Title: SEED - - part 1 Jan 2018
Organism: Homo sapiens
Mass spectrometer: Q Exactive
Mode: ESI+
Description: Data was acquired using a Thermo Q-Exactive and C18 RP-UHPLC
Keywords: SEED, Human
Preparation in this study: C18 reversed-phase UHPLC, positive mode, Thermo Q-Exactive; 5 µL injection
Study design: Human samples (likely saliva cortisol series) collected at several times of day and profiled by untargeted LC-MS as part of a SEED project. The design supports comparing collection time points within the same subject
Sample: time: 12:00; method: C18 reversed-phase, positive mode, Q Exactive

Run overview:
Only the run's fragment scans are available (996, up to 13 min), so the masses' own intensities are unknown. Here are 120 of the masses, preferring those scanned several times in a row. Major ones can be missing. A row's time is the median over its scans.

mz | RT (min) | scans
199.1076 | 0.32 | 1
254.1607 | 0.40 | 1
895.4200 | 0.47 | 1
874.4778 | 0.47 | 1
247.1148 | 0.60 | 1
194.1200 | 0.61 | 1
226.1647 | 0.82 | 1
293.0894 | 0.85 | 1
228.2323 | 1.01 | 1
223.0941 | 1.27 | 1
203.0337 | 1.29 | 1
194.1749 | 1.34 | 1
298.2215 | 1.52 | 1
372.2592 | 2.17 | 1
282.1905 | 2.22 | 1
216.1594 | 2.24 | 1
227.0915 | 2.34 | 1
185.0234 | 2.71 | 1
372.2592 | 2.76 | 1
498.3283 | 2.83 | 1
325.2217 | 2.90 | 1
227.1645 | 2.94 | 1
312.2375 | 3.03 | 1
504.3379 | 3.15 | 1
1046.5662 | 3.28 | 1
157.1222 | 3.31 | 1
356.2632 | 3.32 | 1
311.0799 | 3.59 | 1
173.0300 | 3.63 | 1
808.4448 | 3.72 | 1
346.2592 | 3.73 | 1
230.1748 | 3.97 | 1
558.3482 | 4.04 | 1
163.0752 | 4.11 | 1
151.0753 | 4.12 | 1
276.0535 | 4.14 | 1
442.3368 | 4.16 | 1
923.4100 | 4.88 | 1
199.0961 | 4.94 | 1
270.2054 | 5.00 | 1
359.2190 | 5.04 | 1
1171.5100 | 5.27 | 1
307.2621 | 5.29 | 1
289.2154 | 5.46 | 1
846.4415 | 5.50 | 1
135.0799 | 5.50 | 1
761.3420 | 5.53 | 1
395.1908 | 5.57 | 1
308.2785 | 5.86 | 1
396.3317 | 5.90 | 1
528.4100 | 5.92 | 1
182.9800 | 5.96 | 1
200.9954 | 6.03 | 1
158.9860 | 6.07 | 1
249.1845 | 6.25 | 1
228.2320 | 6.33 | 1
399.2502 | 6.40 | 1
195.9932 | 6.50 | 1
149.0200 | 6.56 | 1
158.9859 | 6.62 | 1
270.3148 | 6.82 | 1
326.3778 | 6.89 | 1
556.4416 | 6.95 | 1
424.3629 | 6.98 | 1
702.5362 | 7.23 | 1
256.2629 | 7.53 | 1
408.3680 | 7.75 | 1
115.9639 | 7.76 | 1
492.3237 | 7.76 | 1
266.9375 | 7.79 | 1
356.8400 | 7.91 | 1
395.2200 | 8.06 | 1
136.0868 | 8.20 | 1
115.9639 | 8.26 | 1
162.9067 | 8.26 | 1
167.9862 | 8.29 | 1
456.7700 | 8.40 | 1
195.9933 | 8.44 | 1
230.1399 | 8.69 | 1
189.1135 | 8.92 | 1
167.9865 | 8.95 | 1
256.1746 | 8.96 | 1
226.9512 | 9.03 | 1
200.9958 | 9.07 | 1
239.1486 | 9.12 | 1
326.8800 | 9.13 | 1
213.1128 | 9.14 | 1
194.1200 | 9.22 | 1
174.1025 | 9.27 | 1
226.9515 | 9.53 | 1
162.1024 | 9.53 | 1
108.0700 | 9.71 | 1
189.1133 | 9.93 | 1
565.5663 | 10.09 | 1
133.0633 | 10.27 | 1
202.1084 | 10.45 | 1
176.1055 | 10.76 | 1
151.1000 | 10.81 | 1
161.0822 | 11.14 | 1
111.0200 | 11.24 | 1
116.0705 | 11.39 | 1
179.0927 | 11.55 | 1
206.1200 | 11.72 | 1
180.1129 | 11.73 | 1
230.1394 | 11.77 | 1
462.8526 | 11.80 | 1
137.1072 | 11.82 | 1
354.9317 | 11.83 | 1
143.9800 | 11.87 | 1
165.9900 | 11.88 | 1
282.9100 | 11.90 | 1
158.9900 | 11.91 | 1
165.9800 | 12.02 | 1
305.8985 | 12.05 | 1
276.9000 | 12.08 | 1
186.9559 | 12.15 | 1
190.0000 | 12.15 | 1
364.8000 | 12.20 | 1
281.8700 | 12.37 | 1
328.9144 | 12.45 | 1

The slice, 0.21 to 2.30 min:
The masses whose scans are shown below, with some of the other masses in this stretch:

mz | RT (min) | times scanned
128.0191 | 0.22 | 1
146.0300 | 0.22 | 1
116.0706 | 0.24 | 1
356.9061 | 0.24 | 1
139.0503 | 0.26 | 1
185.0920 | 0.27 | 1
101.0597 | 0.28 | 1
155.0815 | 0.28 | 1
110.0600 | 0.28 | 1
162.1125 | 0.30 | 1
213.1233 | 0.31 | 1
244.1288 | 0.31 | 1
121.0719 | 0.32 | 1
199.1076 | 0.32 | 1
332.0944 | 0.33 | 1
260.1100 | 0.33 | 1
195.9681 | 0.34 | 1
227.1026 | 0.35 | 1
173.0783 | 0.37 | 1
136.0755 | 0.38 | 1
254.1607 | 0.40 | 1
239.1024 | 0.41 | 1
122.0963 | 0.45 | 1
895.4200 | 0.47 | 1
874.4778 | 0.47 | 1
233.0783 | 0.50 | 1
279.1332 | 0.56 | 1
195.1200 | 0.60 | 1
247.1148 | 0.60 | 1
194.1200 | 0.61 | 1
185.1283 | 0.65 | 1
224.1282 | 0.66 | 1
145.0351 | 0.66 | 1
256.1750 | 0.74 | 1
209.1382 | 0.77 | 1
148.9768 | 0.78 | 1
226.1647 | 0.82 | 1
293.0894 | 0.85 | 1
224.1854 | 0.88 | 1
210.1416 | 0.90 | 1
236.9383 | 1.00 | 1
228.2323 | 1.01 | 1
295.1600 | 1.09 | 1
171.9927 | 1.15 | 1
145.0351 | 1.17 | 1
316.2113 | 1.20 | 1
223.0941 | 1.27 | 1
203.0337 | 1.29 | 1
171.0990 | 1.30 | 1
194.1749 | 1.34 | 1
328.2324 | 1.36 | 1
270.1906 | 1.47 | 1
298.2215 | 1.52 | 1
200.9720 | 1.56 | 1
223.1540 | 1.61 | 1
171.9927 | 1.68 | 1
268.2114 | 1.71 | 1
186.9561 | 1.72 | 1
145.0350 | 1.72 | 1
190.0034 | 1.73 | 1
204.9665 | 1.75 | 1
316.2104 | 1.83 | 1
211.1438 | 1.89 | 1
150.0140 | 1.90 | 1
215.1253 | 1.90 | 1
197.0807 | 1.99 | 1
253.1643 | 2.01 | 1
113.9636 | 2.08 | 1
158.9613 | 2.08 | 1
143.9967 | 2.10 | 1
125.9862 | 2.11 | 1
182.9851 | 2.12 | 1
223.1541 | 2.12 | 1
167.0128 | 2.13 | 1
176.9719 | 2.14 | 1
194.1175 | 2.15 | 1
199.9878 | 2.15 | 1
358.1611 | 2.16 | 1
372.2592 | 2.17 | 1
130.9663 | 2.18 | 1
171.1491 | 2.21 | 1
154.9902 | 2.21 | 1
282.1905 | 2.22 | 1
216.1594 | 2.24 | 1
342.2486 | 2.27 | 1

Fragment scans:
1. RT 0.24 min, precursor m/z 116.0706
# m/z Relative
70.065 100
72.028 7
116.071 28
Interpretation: Composition C5H10NO2+; not identified further. (p = 1.00). Class: Carboxylic acids and derivatives.
Peak formulas, by exact mass: 70.065: C4H8N+; 116.071: C5H10NO2+ (precursor)

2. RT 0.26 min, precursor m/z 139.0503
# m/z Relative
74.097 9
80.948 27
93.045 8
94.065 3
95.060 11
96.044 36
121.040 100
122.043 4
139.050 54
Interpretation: C6H7N2O2+; most likely C6H6N2O2 as [M+H]+. No structure assigned. (p = 0.98).
Candidates for C6H6N2O2 [M+H]+, with the chance of each: Urocanic acid, O=C(O)C=Cc1cnc[nH]1: 42%; 2-(1H-pyrimidin-6-ylidene)acetic acid, O=C(O)C=C1C=CN=CN1: 10%; N=C1N=CC=CC1C(=O)O (in silico): 5%; something else: 43%
Peak formulas, by exact mass: 93.045: C5H5N2+; 95.060: C5H7N2+; 96.044: C5H6NO+; 121.040: C6H5N2O+; 139.050: C6H7N2O2+ (precursor)

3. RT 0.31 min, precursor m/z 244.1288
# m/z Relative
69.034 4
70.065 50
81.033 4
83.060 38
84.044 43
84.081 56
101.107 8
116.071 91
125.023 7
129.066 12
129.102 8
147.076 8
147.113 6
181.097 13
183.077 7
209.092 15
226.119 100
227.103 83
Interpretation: [M+H]+ of C10H17N3O4; a weak lead is glutaminylproline, NC(=O)CCC(N)C(=O)N1CCCC1C(=O)O or something close to it. (p = 0.60). Class: Carboxylic acids and derivatives.
Peak formulas, by exact mass: 69.034: C4H5O+; 70.065: C4H8N+; 81.033: C5H5O+; 83.060: C4H7N2+; 84.044: C4H6NO+; 84.081: C5H10N+; 101.107: C5H13N2+; 116.071: C5H10NO2+; 125.023: C6H5O3+; 129.066: C5H9N2O2+; 129.102: C6H13N2O+; 147.076: C5H11N2O3+; 147.113: C6H15N2O2+; 181.097: C9H13N2O2+; 183.077: C8H11N2O3+; 209.092: C10H13N2O3+; 226.119: C10H16N3O3+; 227.103: C10H15N2O4+

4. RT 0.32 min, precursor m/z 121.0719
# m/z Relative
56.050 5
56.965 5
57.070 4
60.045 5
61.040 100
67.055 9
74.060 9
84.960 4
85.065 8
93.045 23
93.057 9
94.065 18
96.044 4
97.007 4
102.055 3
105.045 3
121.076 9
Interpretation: Composition C2H9N4O2+; not identified further. (p = 0.95)

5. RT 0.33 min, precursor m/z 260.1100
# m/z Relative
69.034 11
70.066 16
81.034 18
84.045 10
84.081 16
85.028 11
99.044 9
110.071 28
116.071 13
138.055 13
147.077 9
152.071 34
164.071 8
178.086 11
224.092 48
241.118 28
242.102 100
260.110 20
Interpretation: Best ion formula, uncertain: C9H19NNaO6+. This ion alone may not settle the call.

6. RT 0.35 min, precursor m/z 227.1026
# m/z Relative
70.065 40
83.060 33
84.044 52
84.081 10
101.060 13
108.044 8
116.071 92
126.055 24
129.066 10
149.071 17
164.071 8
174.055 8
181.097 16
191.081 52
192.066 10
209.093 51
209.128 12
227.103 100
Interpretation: Elutes with scan 3, and the two masses fit one molecule, C10H17N3O4, as [M+H]+ there and [M+H-NH3]+ here. The ion is then C10H15N2O4+.
Peak formulas, by exact mass: 70.065: C4H8N+; 83.060: C4H7N2+; 84.044: C4H6NO+; 84.081: C5H10N+; 101.060: C5H9O2+; 108.044: C6H6NO+; 116.071: C5H10NO2+; 126.055: C6H8NO2+; 129.066: C5H9N2O2+; 149.071: C8H9N2O+; 164.071: C9H10NO2+; 174.055: C10H8NO2+; 181.097: C9H13N2O2+; 191.081: C10H11N2O2+; 192.066: C10H10NO3+; 209.093: C10H13N2O3+; 227.103: C10H15N2O4+ (precursor)

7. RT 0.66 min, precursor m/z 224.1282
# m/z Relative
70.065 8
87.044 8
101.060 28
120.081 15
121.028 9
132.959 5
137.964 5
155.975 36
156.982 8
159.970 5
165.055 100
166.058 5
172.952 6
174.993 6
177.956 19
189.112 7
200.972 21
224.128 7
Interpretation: Best ion formula, uncertain: C12H18NO3+. (p = 0.81).
Peak formulas, by exact mass: 70.065: C4H8N+; 87.044: C4H7O2+; 101.060: C5H9O2+; 120.081: C8H10N+; 121.028: C7H5O2+; 165.055: C9H9O3+; 224.128: C12H18NO3+ (precursor)

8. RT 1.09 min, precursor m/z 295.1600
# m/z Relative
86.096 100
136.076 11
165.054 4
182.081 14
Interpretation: By mass alone: 136.076 C8H10NO+, 86.096 C5H12N+. Commonly read as 86.096 (leucine or isoleucine immonium), though other structures fit. Formula candidates: C10H23N4O6+ 0.18. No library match.

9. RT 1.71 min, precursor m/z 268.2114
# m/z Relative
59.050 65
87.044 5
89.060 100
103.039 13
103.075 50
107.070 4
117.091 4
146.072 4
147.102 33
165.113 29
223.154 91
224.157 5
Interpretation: Best ion formula, uncertain: C12H30NO5+. This spectrum alone may not be enough to confirm it. (p = 0.66).
Peak formulas, by exact mass: 59.050: C3H7O+; 87.044: C4H7O2+; 89.060: C4H9O2+; 103.039: C4H7O3+; 103.075: C5H11O2+; 107.070: C4H11O3+; 147.102: C7H15O3+; 165.113: C7H17O4+; 223.154: C10H23O5+

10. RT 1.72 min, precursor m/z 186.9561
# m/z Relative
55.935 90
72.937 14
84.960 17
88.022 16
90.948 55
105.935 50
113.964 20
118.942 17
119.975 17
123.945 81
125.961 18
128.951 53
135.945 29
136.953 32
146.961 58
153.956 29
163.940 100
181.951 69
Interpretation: Likely inorganic or metal-containing ion. (p = 0.80)

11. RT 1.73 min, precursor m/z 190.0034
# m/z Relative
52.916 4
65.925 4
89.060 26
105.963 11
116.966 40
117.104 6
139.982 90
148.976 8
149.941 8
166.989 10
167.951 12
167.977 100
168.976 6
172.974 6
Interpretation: Likely inorganic or metal-containing ion. (p = 0.80)

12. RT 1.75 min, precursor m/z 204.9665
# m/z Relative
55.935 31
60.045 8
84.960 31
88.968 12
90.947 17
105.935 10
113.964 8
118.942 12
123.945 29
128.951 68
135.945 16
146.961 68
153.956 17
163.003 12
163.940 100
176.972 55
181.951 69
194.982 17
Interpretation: Likely inorganic or metal-containing ion. (p = 0.80)

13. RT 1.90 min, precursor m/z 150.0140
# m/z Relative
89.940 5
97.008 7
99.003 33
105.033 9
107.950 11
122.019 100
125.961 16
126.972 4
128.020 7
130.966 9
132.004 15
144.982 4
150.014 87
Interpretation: Precursor loses H2O to 132.004, CO to 122.019. No confident formula. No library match.

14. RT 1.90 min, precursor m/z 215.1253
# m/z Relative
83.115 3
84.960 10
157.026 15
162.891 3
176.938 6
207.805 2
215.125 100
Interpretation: Composition C9H20NaO4+; not identified further. This ion alone may not settle the call.

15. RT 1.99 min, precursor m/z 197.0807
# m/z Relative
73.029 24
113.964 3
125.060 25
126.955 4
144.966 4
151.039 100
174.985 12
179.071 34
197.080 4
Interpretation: Tentatively beta-Hydroxypropiovanillone, COc1cc(C(=O)CCO)ccc1O (C10H12O4, [M+H]+). (p = 0.55). Class: Organooxygen compounds.
Candidates for C10H12O4 [M+H]+, with the chance of each: beta-Hydroxypropiovanillone, COc1cc(C(=O)CCO)ccc1O: 55%; 3-hydroxy-1-(3-hydroxy-4-methoxyphenyl)propan-1-one, COc1ccc(C(=O)CCO)cc1O: 3%; something else: 42%
Peak formulas, by exact mass: 73.029: C3H5O2+; 125.060: C7H9O2+; 151.039: C8H7O3+; 179.071: C10H11O3+; 197.080: C10H13O4+ (precursor)

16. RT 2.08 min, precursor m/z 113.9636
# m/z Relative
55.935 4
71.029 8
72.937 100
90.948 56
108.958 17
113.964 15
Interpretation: Probably not a sample metabolite as such: iron adduct ion, FeC2H4NO+. (p = 0.97)

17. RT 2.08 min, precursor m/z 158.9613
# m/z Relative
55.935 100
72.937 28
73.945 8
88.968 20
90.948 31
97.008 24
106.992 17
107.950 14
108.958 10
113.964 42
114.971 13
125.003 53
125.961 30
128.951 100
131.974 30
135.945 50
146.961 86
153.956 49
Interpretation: Likely salt cluster ion. (p = 0.80)

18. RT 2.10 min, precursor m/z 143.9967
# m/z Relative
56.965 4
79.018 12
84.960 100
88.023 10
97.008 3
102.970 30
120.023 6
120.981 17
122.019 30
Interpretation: Likely inorganic or metal-containing ion. (p = 0.80)

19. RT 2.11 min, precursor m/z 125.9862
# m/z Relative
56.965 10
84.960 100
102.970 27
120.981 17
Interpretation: Probably not a sample metabolite as such: calcium adduct ion, CaC3H4NO2+. (p = 0.65)

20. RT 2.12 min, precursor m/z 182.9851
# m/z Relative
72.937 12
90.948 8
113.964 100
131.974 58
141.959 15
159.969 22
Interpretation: Likely inorganic or metal-containing ion. (p = 0.80)

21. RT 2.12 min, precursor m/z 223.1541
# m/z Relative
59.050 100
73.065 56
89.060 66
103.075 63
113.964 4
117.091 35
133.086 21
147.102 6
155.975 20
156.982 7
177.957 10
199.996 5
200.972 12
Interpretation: C10H23O5+; most likely C10H22O5 as [M+H]+. No structure assigned. (p = 1.00). Class: Organooxygen compounds.
Peak formulas, by exact mass: 59.050: C3H7O+; 73.065: C4H9O+; 89.060: C4H9O2+; 103.075: C5H11O2+; 117.091: C6H13O2+; 133.086: C6H13O3+; 147.102: C7H15O3+

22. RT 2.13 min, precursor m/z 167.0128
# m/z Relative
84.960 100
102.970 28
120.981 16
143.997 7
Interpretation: Likely inorganic or metal-containing ion. (p = 0.80)

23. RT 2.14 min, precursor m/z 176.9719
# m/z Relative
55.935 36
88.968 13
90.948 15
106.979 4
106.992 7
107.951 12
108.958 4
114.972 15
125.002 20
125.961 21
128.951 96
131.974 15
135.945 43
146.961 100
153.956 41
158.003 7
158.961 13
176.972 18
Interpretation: Likely inorganic or metal-containing ion. (p = 0.80)

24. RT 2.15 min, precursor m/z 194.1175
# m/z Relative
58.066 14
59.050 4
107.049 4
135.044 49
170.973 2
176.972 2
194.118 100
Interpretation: Tentatively (4-carboxyphenyl)methyl-trimethylazanium, C[N+](C)(C)Cc1ccc(C(=O)O)cc1 (C11H16NO2, [M]+). (p = 0.56).
Candidates for C11H16NO2 [M]+, with the chance of each: (4-carboxyphenyl)methyl-trimethylazanium, C[N+](C)(C)Cc1ccc(C(=O)O)cc1: 56%; (3-carboxyphenyl)methyl-trimethylazanium, C[N+](C)(C)Cc1cccc(C(=O)O)c1: 6%; something else: 38%
Peak formulas, by exact mass: 58.066: C3H8N+; 59.050: C3H7O+; 107.049: C7H7O+; 135.044: C8H7O2+; 194.118: C11H16NO2+ (precursor)

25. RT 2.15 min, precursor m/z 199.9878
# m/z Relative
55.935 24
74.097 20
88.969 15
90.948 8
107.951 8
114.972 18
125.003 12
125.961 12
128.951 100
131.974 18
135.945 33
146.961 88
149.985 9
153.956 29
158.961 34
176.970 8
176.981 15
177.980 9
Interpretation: Likely inorganic or metal-containing ion. (p = 0.80)

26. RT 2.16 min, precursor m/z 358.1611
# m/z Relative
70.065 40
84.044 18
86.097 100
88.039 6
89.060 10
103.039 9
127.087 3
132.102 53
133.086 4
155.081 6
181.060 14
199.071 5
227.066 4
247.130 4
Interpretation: C15H24N3O7+; most likely C15H23N3O7 as [M+H]+. No structure assigned. (p = 0.90).
Candidates for C15H23N3O7 [M+H]+, with the chance of each: CCC(C)C(NC(=O)C(CC(=O)O)NC(=O)C1CCC(=O)N1)C(=O)O (in silico): 14%; something else: 86%
Peak formulas, by exact mass: 70.065: C4H8N+; 84.044: C4H6NO+; 86.097: C5H12N+; 88.039: C3H6NO2+; 89.060: C4H9O2+; 103.039: C4H7O3+; 132.102: C6H14NO2+; 133.086: C6H13O3+; 155.081: C7H11N2O2+; 181.060: C8H9N2O3+; 199.071: C8H11N2O4+

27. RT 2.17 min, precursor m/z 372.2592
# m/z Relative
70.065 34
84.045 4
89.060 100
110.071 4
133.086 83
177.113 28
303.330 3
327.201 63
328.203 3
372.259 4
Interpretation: Best ion formula, uncertain: C16H38NO8+. (p = 0.87). Class: Organooxygen compounds.
Peak formulas, by exact mass: 89.060: C4H9O2+; 133.086: C6H13O3+; 177.113: C8H17O4+; 327.201: C14H31O8+; 372.259: C16H38NO8+ (precursor)

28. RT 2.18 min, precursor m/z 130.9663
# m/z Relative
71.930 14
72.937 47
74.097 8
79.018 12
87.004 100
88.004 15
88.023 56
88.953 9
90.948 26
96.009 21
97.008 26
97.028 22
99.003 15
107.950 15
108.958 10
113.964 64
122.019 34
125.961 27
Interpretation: Probably not a sample metabolite as such: iron adduct ion, FeC2H5NO2+. (p = 0.97)

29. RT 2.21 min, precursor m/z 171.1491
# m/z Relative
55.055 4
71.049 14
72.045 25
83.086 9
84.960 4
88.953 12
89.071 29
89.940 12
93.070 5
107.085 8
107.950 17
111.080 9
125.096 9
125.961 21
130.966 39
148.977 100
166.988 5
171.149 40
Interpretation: Best ion formula, uncertain: C9H19N2O+. Some main peaks are unassigned, so the spectrum may be mixed.

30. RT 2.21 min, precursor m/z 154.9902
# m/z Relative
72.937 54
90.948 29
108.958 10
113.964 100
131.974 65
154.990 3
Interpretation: Likely inorganic or metal-containing ion. (p = 0.80)

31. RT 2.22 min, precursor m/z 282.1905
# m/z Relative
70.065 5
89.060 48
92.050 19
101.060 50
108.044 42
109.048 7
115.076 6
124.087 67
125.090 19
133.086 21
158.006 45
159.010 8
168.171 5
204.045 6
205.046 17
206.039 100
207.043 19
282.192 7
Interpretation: Best ion formula, uncertain: C12H28NO6+.

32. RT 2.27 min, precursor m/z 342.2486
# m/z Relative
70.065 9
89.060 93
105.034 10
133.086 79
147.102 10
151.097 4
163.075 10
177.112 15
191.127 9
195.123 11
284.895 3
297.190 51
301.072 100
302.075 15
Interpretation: C15H36NO7+; most likely C15H32O7 as [M+NH4]+. No structure assigned. This scan alone may not settle the call. (p = 0.73).
Candidates for C15H32O7 [M+NH4]+, with the chance of each: CC(C)OCCOCCOCCOCCOCCOCCO: 10%; CCCOCCOCCOCCOCCOCCOCCO: 3%; something else: 87%
Peak formulas, by exact mass: 89.060: C4H9O2+; 105.034: C7H5O+; 133.086: C6H13O3+; 147.102: C7H15O3+; 163.075: C10H11O2+; 177.112: C8H17O4+; 195.123: C8H19O5+; 297.190: C13H29O7+

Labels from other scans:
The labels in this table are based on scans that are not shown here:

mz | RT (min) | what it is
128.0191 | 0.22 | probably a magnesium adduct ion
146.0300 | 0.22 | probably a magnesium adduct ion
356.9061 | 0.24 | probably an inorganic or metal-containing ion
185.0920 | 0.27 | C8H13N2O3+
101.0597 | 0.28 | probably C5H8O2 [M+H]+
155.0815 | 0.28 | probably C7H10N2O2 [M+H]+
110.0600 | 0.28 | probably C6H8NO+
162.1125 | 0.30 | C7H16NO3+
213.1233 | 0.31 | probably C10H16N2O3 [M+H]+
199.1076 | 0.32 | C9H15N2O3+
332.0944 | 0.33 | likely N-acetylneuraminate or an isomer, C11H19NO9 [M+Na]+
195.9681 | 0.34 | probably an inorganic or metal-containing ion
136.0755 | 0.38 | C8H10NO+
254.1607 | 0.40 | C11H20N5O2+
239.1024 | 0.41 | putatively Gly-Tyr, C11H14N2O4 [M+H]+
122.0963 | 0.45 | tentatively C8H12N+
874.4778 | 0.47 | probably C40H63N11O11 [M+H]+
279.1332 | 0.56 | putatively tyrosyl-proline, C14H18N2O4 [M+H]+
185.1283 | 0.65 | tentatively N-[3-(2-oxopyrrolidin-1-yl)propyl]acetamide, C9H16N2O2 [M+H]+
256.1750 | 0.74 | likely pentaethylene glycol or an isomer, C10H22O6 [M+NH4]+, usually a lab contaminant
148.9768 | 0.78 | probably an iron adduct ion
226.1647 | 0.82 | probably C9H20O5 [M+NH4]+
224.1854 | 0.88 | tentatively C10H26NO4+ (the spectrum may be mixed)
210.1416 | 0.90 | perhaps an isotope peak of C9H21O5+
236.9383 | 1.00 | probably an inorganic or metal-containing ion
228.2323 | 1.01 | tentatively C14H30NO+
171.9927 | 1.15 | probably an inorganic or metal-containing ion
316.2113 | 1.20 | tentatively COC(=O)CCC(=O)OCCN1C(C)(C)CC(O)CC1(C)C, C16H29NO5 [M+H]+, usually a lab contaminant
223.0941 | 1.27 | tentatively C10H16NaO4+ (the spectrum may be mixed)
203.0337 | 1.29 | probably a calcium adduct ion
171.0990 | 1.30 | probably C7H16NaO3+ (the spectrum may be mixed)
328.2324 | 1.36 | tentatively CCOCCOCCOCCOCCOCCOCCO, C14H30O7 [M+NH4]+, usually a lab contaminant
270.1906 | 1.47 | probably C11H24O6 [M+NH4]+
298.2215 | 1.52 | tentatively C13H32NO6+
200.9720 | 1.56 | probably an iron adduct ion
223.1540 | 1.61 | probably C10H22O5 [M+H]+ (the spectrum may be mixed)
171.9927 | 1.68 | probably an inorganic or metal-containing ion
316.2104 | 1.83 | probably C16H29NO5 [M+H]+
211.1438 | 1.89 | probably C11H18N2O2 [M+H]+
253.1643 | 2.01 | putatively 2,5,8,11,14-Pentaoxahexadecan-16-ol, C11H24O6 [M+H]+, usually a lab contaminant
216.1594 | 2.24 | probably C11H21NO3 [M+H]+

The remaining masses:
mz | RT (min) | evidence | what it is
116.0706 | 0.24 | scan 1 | C5H10NO2+
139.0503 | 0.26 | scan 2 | probably C6H6N2O2 [M+H]+
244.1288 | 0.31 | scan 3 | tentatively glutaminylproline or an isomer, C10H17N3O4 [M+H]+
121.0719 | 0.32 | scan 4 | C2H9N4O2+
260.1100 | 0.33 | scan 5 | tentatively C9H19NNaO6+
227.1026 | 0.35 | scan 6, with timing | probably [M+H-NH3]+ of the molecule that gives 244.1288 (tentatively glutaminylproline or an isomer)
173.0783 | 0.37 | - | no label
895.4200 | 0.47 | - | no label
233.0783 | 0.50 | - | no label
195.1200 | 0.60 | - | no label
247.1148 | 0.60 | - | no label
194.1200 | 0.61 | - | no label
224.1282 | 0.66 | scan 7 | tentatively C12H18NO3+
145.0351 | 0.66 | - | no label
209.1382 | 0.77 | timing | probably [M+H]+ of the molecule that gives 226.1647 (C9H20O5)
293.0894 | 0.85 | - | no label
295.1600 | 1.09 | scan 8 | no label
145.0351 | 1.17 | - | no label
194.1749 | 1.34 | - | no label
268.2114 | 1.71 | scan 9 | tentatively C12H30NO5+
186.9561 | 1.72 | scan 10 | probably an inorganic or metal-containing ion
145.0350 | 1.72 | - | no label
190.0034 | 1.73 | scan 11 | probably an inorganic or metal-containing ion
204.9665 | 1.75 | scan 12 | probably an inorganic or metal-containing ion
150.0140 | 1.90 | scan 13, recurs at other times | no label (perhaps background, or a peak's tail)
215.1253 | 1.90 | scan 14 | probably C9H20NaO4+
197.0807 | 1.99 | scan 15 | tentatively beta-Hydroxypropiovanillone, C10H12O4 [M+H]+
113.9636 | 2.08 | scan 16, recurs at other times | probably an iron adduct ion (perhaps background, or a peak's tail)
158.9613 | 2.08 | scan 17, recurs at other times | probably a salt cluster ion (perhaps background, or a peak's tail)
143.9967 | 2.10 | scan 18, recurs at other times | probably an inorganic or metal-containing ion (perhaps background, or a peak's tail)
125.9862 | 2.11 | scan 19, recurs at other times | probably a calcium adduct ion (perhaps background, or a peak's tail)
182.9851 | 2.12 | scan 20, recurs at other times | probably an inorganic or metal-containing ion (perhaps background, or a peak's tail)
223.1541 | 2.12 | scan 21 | probably C10H22O5 [M+H]+
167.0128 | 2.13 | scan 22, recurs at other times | probably an inorganic or metal-containing ion (perhaps background, or a peak's tail)
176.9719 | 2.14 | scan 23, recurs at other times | probably an inorganic or metal-containing ion (perhaps background, or a peak's tail)
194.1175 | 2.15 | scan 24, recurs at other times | tentatively (4-carboxyphenyl)methyl-trimethylazanium, C11H16NO2 [M]+, usually a lab contaminant (perhaps background, or a peak's tail)
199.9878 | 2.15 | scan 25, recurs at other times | probably an inorganic or metal-containing ion (perhaps background, or a peak's tail)
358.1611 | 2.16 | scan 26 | probably C15H23N3O7 [M+H]+
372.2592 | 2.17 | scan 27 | tentatively C16H38NO8+
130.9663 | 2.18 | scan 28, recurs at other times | probably an iron adduct ion (perhaps background, or a peak's tail)
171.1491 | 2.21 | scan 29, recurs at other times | tentatively C9H19N2O+ (the spectrum may be mixed) (perhaps background, or a peak's tail)
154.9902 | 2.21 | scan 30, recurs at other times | probably an inorganic or metal-containing ion (perhaps background, or a peak's tail)
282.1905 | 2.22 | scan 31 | tentatively C12H28NO6+
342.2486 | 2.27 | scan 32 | probably C15H32O7 [M+NH4]+, in a PEG-type series, so probably a contaminant

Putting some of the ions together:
- At 0.31 min, 2 masses probably come from one molecule, tentatively glutaminylproline or an isomer (C10H17N3O4): 244.1288 [M+H]+ and 227.1026 [M+H-NH3]+.
- At 0.82 min, 2 masses probably come from one molecule, C9H20O5: 226.1647 [M+NH4]+ and 209.1382 [M+H]+.